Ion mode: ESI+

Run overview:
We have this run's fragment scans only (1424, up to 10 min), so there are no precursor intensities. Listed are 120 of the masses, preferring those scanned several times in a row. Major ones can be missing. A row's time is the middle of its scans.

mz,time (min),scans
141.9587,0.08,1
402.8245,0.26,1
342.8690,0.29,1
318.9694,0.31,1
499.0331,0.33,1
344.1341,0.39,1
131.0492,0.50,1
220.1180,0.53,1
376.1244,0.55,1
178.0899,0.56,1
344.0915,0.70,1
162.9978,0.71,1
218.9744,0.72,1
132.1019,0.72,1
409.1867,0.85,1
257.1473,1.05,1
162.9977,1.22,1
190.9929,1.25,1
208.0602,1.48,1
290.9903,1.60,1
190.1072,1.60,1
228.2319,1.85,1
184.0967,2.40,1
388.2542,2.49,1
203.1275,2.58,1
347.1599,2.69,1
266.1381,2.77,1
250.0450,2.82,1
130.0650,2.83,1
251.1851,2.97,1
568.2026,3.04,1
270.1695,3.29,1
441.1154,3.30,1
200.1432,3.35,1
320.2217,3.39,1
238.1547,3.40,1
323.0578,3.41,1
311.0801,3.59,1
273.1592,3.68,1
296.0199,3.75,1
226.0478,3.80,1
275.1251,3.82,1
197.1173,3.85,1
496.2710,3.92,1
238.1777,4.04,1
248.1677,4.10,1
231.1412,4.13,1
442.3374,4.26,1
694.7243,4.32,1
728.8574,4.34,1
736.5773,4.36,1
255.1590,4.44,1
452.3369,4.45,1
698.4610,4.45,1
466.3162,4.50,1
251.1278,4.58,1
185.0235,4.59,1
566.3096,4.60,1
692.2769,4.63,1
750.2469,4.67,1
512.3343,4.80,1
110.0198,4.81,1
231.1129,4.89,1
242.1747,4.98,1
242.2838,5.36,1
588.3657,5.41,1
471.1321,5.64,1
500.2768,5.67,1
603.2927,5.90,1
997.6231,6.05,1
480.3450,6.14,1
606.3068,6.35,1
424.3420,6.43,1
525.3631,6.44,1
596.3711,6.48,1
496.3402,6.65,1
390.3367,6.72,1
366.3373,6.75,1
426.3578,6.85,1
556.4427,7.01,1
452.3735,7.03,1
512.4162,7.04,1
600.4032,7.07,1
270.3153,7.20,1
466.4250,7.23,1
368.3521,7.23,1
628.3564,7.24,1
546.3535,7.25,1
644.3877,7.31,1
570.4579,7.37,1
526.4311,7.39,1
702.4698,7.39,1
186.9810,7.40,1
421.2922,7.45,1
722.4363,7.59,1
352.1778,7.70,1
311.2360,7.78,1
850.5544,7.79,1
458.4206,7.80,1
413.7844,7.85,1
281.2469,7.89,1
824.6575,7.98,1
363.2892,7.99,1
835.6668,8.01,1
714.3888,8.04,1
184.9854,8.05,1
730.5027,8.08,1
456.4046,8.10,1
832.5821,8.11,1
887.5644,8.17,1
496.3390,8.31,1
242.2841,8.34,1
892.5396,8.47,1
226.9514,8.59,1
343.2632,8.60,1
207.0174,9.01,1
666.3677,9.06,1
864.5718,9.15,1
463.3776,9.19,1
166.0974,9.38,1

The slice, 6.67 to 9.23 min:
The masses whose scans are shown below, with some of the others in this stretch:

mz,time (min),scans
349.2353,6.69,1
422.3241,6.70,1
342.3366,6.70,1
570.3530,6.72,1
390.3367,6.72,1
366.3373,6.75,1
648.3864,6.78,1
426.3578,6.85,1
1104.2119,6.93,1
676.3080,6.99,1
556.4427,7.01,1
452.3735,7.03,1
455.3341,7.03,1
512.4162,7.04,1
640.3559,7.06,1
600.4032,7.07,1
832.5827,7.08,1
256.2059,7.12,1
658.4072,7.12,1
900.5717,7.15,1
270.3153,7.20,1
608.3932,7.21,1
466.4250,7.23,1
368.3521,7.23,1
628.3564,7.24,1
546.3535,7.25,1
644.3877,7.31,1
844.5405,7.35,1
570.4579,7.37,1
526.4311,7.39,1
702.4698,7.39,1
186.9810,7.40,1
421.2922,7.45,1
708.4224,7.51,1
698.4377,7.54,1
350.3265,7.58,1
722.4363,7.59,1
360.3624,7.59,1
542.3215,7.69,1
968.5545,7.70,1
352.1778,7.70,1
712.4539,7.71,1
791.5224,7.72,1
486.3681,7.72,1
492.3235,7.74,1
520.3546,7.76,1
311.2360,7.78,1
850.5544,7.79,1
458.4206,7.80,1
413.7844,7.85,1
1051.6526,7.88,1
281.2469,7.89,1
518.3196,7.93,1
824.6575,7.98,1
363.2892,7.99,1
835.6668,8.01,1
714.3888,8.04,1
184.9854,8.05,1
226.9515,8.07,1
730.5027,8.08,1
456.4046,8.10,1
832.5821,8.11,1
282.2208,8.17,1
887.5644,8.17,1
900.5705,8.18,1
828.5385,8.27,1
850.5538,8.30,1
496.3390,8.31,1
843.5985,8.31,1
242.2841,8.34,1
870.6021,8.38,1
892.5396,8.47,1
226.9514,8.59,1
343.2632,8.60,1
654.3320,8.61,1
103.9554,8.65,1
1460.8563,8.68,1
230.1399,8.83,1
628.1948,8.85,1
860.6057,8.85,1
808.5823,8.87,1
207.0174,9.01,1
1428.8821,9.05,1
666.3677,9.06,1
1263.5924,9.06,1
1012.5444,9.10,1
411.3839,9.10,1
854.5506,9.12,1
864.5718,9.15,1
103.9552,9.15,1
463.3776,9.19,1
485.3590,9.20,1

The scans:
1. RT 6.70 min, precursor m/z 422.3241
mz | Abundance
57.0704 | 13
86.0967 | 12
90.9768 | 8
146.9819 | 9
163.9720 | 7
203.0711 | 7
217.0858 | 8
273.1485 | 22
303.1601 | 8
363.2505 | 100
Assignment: Likely the lipid CAR 16:0 (C23H45NO4, [M+Na]+). (p = 0.71).
Peak formulas, by exact mass: 363.2505: C20H36NaO4+; 86.0967: C5H12N+; 57.0704: C4H9+

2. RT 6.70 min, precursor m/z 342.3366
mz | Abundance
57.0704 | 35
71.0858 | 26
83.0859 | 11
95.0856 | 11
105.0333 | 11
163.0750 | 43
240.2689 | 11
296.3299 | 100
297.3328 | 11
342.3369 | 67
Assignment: [M+H]+ of C21H43NO2; a weak lead is 2-(hexadecylamino)-3-methylbutanoic acid, CCCCCCCCCCCCCCCCNC(C(=O)O)C(C)C or something close to it. (p = 0.66). Likely class: Carboxylic acids and derivatives.
Peak formulas, by exact mass: 342.3369: C21H44NO2+ (precursor); 296.3299: C20H42N+; 240.2689: C16H34N+; 95.0856: C7H11+; 83.0859: C6H11+; 71.0858: C5H11+; 57.0704: C4H9+

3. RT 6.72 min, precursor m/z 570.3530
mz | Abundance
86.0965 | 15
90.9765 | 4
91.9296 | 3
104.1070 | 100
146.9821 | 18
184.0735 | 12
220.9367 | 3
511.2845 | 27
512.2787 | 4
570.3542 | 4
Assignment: A weak lead: LPC 20:2, C28H54NO7P, [M+Na]+. (p = 0.53).
Peak formulas, by exact mass: 570.3542: C28H54NNaO7P+ (precursor); 146.9821: C2H5NaO4P+; 104.1070: C5H14NO+; 86.0965: C5H12N+

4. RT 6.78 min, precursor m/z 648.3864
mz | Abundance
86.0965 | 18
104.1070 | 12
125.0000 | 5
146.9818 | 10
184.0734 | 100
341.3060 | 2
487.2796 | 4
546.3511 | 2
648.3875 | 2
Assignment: Likely formula C32H58NO10P ([M+H]+, ion C32H59NO10P+). (p = 0.70). Likely class: Glycerophospholipids.
Peak formulas, by exact mass: 648.3875: C32H59NO10P+ (precursor); 184.0734: C5H15NO4P+; 125.0000: C2H6O4P+; 104.1070: C5H14NO+; 86.0965: C5H12N+

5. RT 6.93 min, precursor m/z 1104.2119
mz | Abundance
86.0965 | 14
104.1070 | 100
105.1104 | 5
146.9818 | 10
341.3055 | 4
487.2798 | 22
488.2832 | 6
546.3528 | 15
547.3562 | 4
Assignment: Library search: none. No confident formula. Low-mass fragments fit 104.1070 C5H14NO+, 86.0965 C5H12N+.

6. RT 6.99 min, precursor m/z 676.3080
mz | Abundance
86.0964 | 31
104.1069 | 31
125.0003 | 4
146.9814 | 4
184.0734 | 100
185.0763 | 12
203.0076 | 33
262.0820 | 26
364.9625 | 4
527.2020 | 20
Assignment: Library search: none. No confident formula. Low-mass fragments fit 104.1069 C5H14NO+, 86.0964 C5H12N+.

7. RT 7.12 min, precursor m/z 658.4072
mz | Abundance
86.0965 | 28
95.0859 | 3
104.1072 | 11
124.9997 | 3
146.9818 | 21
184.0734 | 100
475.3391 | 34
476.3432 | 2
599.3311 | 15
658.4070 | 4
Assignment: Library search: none. No confident formula. Low-mass fragments fit 104.1072 C5H14NO+, 86.0965 C5H12N+.

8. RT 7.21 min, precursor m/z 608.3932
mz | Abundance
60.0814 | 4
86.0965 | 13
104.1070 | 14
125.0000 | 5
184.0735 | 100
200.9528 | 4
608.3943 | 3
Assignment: A weak lead: PC 22:1;O, C30H58NO9P, [M+H]+. (p = 0.52).
Peak formulas, by exact mass: 608.3943: C30H59NO9P+ (precursor); 184.0735: C5H15NO4P+; 125.0000: C2H6O4P+; 104.1070: C5H14NO+; 86.0965: C5H12N+

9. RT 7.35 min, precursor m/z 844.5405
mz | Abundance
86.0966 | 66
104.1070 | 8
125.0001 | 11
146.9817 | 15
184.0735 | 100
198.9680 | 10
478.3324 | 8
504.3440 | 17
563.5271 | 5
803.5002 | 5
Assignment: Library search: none. No confident formula. Low-mass fragments fit 104.1070 C5H14NO+, 86.0966 C5H12N+.

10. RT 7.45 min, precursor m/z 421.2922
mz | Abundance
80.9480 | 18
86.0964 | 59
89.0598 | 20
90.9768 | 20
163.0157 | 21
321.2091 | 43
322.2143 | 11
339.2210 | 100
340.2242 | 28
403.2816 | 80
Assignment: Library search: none. No confident formula. Losses from the precursor: H2O to 403.2816. Low-mass fragments fit 89.0598 C4H9O2+, 86.0964 C5H12N+.

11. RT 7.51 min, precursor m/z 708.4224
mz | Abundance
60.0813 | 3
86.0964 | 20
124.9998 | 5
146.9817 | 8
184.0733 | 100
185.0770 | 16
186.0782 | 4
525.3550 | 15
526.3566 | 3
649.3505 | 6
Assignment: Tentative composition C36H64NNaO9P+. (p = 0.65).
Peak formulas, by exact mass: 649.3505: C33H55NaO9P+; 146.9817: C2H5NaO4P+; 86.0964: C5H12N+

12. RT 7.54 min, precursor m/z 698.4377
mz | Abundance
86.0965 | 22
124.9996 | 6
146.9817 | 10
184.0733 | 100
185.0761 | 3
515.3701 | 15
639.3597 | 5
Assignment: Tentative composition C35H66NNaO9P+. This scan alone may not settle the call. (p = 0.69).
Peak formulas, by exact mass: 146.9817: C2H5NaO4P+; 86.0965: C5H12N+

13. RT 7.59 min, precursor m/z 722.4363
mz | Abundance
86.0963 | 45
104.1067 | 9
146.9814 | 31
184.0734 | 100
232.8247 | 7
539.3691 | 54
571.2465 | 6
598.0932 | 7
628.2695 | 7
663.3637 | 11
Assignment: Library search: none. Candidate ion formulas, none certain: C37H66NNaO9P+ 0.21. Losses from the precursor: C3H9N to 663.3637. Low-mass fragments fit 104.1067 C5H14NO+, 86.0963 C5H12N+.

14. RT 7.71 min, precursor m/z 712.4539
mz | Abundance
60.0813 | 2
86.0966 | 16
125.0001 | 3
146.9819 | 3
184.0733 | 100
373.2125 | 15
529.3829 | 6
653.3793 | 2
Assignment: Composition C38H67NO9P+; not identified further. This scan alone may not settle the call. (p = 0.92).
Peak formulas, by exact mass: 373.2125: C19H34O5P+; 184.0733: C5H15NO4P+; 86.0966: C5H12N+

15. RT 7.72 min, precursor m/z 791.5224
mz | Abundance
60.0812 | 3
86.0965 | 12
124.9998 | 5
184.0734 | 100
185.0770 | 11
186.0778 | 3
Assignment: Tentative composition C41H77NO11P+. The selected precursor is its M+1 isotope peak. (p = 0.59)

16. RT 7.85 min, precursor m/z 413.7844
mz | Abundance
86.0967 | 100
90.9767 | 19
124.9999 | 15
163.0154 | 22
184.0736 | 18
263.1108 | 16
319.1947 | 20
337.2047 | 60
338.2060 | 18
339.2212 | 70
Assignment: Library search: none. No confident formula. Low-mass fragments fit 86.0967 C5H12N+.

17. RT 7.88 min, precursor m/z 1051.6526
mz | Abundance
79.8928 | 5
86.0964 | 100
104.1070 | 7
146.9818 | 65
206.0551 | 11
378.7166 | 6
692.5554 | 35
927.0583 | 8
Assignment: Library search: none. No confident formula. Low-mass fragments fit 104.1070 C5H14NO+, 86.0964 C5H12N+.

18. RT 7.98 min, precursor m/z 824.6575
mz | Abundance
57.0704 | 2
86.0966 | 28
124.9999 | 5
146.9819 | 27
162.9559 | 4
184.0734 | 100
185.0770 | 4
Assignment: Likely the lipid PC O-40:4 (C48H90NO7P, [M+H]+). (p = 0.89).
Peak formulas, by exact mass: 184.0734: C5H15NO4P+; 124.9999: C2H6O4P+; 86.0966: C5H12N+

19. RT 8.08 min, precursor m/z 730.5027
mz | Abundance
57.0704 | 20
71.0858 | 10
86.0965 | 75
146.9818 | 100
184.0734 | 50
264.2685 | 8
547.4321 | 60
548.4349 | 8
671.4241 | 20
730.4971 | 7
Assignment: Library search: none. No confident formula. Low-mass fragments fit 86.0965 C5H12N+, 71.0858 C5H11+, 57.0704 C4H9+.

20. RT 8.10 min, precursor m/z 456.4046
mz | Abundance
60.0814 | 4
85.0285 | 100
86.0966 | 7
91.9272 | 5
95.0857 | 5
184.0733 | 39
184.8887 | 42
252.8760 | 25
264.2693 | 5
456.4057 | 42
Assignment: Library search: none. No confident formula. Low-mass fragments fit 86.0966 C5H12N+, 85.0285 C4H5O2+.

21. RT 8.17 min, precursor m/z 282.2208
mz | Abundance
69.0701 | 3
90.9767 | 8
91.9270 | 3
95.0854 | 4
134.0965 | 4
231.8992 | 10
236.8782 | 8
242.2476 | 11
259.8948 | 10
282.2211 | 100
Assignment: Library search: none. No confident formula. Low-mass fragments fit 134.0965 C9H12N+, 95.0854 C7H11+, 69.0701 C5H9+.

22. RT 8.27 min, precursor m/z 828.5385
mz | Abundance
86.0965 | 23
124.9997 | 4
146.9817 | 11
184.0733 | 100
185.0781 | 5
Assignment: Tentative composition C44H79NO11P+. (p = 0.87). Likely class: Glycerophospholipids.
Peak formulas, by exact mass: 184.0733: C5H15NO4P+; 86.0965: C5H12N+

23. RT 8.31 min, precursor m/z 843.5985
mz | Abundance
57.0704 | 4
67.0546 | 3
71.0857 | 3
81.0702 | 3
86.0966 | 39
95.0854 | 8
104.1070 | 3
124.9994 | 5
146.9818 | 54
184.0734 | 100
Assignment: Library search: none. No confident formula. Low-mass fragments fit 95.0854 C7H11+, 86.0966 C5H12N+.

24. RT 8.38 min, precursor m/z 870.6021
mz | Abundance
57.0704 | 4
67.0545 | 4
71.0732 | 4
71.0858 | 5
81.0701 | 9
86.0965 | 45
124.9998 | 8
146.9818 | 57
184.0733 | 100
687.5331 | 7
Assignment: Tentative composition C49H86NNaO8P+. (p = 0.83). Likely class: Glycerophospholipids.
Peak formulas, by exact mass: 146.9818: C2H5NaO4P+; 86.0965: C5H12N+; 81.0701: C6H9+; 71.0858: C5H11+; 57.0704: C4H9+

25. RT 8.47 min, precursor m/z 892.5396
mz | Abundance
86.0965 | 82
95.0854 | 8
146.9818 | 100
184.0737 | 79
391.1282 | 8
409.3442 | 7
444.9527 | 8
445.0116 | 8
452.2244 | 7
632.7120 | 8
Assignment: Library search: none. No confident formula. Low-mass fragments fit 95.0854 C7H11+, 86.0965 C5H12N+.

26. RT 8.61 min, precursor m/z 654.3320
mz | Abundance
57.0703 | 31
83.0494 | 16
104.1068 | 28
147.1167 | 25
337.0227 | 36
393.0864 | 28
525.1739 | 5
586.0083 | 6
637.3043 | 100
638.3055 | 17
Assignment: Tentative composition C33H54NO8P2+. (p = 0.74).
Peak formulas, by exact mass: 637.3043: C33H51O8P2+; 393.0864: C15H23O8P2+; 337.0227: C11H15O8P2+; 147.1167: C11H15+; 83.0494: C5H7O+; 57.0703: C4H9+

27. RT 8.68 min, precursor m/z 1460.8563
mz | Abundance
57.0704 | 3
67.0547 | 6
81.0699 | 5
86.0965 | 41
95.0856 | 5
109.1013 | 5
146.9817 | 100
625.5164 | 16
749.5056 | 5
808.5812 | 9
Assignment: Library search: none. No confident formula. Low-mass fragments fit 109.1013 C8H13+, 95.0856 C7H11+, 86.0965 C5H12N+, 81.0699 C6H9+, 67.0547 C5H7+.

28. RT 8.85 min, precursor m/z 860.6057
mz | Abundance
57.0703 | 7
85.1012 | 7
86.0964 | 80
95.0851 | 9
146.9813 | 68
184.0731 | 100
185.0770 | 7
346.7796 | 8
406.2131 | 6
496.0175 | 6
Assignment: Tentative composition C46H87NO11P+. (p = 0.61).
Peak formulas, by exact mass: 406.2131: C22H33NO4P+; 184.0731: C5H15NO4P+; 95.0851: C7H11+; 86.0964: C5H12N+; 85.1012: C6H13+; 57.0703: C4H9+

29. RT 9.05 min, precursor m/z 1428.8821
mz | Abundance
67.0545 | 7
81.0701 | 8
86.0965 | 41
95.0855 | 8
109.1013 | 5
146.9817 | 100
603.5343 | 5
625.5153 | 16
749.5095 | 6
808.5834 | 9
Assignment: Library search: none. No confident formula. Low-mass fragments fit 95.0855 C7H11+, 86.0965 C5H12N+, 81.0701 C6H9+, 67.0545 C5H7+.

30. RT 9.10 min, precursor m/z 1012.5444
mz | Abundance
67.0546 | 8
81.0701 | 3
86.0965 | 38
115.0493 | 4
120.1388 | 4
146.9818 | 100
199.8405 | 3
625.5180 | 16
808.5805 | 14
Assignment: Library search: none. No confident formula. Low-mass fragments fit 86.0965 C5H12N+, 67.0546 C5H7+.

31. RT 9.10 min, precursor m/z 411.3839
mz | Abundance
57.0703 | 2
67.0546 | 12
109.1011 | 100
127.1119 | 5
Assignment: Tentative composition C26H51O3+. (p = 0.65). Likely class: Fatty Acyls.
Ranked candidates for C26H50O3 [M+H]+: 23% 4-(oxolan-2-yl)butan-2-yl octadecanoate, CCCCCCCCCCCCCCCCCC(=O)OC(C)CCC1CCCO1; 9% 6-(oxiran-2-yl)hexyl octadecanoate, CCCCCCCCCCCCCCCCCC(=O)OCCCCCCC1CO1; 68% something else
Peak formulas, by exact mass: 127.1119: C8H15O+; 109.1011: C8H13+; 67.0546: C5H7+

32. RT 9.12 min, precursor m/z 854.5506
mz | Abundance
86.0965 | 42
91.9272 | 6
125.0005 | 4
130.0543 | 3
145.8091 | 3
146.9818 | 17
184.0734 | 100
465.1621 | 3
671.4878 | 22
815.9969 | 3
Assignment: Tentative composition C44H82NNaO11P+. Another ion of the same compound would help confirm this. (p = 0.70).
Peak formulas, by exact mass: 146.9818: C2H5NaO4P+; 86.0965: C5H12N+

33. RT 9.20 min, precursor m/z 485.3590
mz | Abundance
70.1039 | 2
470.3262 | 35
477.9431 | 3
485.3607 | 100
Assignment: Composition C29H50NaO4+; not identified further. Another ion of the same compound would help confirm this.

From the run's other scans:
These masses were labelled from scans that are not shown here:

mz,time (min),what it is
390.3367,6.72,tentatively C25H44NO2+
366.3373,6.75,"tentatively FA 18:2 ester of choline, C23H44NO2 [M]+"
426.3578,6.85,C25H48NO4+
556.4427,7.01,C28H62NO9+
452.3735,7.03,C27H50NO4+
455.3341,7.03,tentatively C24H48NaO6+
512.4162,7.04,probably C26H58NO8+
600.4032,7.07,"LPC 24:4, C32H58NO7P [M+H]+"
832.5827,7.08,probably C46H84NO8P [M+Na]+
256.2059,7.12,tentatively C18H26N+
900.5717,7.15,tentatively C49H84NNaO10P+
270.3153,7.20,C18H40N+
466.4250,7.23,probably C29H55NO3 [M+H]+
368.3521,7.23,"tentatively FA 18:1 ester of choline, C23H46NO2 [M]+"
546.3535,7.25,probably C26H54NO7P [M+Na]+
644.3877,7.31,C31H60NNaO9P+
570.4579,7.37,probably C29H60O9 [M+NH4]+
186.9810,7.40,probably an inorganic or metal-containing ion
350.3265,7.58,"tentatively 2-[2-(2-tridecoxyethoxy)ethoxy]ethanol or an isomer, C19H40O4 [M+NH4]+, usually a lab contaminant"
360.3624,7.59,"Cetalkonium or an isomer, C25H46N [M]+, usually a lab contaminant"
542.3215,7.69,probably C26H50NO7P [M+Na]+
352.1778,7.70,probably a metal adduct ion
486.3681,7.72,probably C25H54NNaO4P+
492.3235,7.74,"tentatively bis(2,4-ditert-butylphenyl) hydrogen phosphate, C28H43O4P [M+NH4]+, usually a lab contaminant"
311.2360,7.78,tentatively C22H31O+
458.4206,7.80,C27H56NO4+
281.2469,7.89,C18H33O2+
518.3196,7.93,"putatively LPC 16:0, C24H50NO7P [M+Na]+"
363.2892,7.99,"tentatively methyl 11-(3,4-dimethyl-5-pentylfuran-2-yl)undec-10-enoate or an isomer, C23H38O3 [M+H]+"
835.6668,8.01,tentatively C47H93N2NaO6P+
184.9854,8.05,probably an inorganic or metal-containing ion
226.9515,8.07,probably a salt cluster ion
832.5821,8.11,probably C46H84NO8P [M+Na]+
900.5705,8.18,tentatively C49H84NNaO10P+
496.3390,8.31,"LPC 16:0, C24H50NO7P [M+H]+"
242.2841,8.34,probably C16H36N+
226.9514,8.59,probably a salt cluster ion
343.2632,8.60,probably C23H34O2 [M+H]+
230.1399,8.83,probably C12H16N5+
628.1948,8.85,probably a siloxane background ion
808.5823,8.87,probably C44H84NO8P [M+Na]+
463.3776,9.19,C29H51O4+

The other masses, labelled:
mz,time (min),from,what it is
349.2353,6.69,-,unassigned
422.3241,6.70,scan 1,"likely CAR 16:0, C23H45NO4 [M+Na]+"
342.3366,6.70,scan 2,"tentatively 2-(hexadecylamino)-3-methylbutanoic acid or an isomer, C21H43NO2 [M+H]+"
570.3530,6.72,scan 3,"tentatively LPC 20:2, C28H54NO7P [M+Na]+"
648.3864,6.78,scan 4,probably C32H58NO10P [M+H]+
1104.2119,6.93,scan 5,unassigned
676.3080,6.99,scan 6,unassigned
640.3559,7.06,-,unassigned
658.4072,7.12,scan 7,unassigned
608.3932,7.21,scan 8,"tentatively PC 22:1;O, C30H58NO9P [M+H]+"
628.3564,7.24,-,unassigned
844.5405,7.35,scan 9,unassigned
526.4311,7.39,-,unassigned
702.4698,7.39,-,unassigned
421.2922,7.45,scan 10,unassigned
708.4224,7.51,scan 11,tentatively C36H64NNaO9P+
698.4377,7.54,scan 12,tentatively C35H66NNaO9P+
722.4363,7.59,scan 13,unassigned
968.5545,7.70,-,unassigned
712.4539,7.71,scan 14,probably C38H67NO9P+
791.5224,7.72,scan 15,perhaps an isotope peak of C41H77NO11P+
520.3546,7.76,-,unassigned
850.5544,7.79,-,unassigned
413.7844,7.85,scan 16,unassigned
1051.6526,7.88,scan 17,unassigned
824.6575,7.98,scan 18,"likely PC O-40:4, C48H90NO7P [M+H]+"
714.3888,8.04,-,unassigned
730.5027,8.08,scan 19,unassigned
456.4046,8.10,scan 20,unassigned
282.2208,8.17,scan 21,unassigned
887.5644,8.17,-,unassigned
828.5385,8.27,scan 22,tentatively C44H79NO11P+
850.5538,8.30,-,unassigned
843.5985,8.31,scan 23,unassigned
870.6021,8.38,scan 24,tentatively C49H86NNaO8P+
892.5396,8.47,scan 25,unassigned
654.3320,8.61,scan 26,tentatively C33H54NO8P2+
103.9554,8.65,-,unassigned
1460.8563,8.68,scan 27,unassigned
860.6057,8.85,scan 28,tentatively C46H87NO11P+
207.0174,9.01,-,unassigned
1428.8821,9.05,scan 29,unassigned
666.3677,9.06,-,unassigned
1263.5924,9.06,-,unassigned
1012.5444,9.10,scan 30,unassigned
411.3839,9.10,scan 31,tentatively C26H51O3+
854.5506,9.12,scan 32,tentatively C44H82NNaO11P+
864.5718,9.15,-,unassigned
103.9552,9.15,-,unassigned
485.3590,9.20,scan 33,probably C29H50NaO4+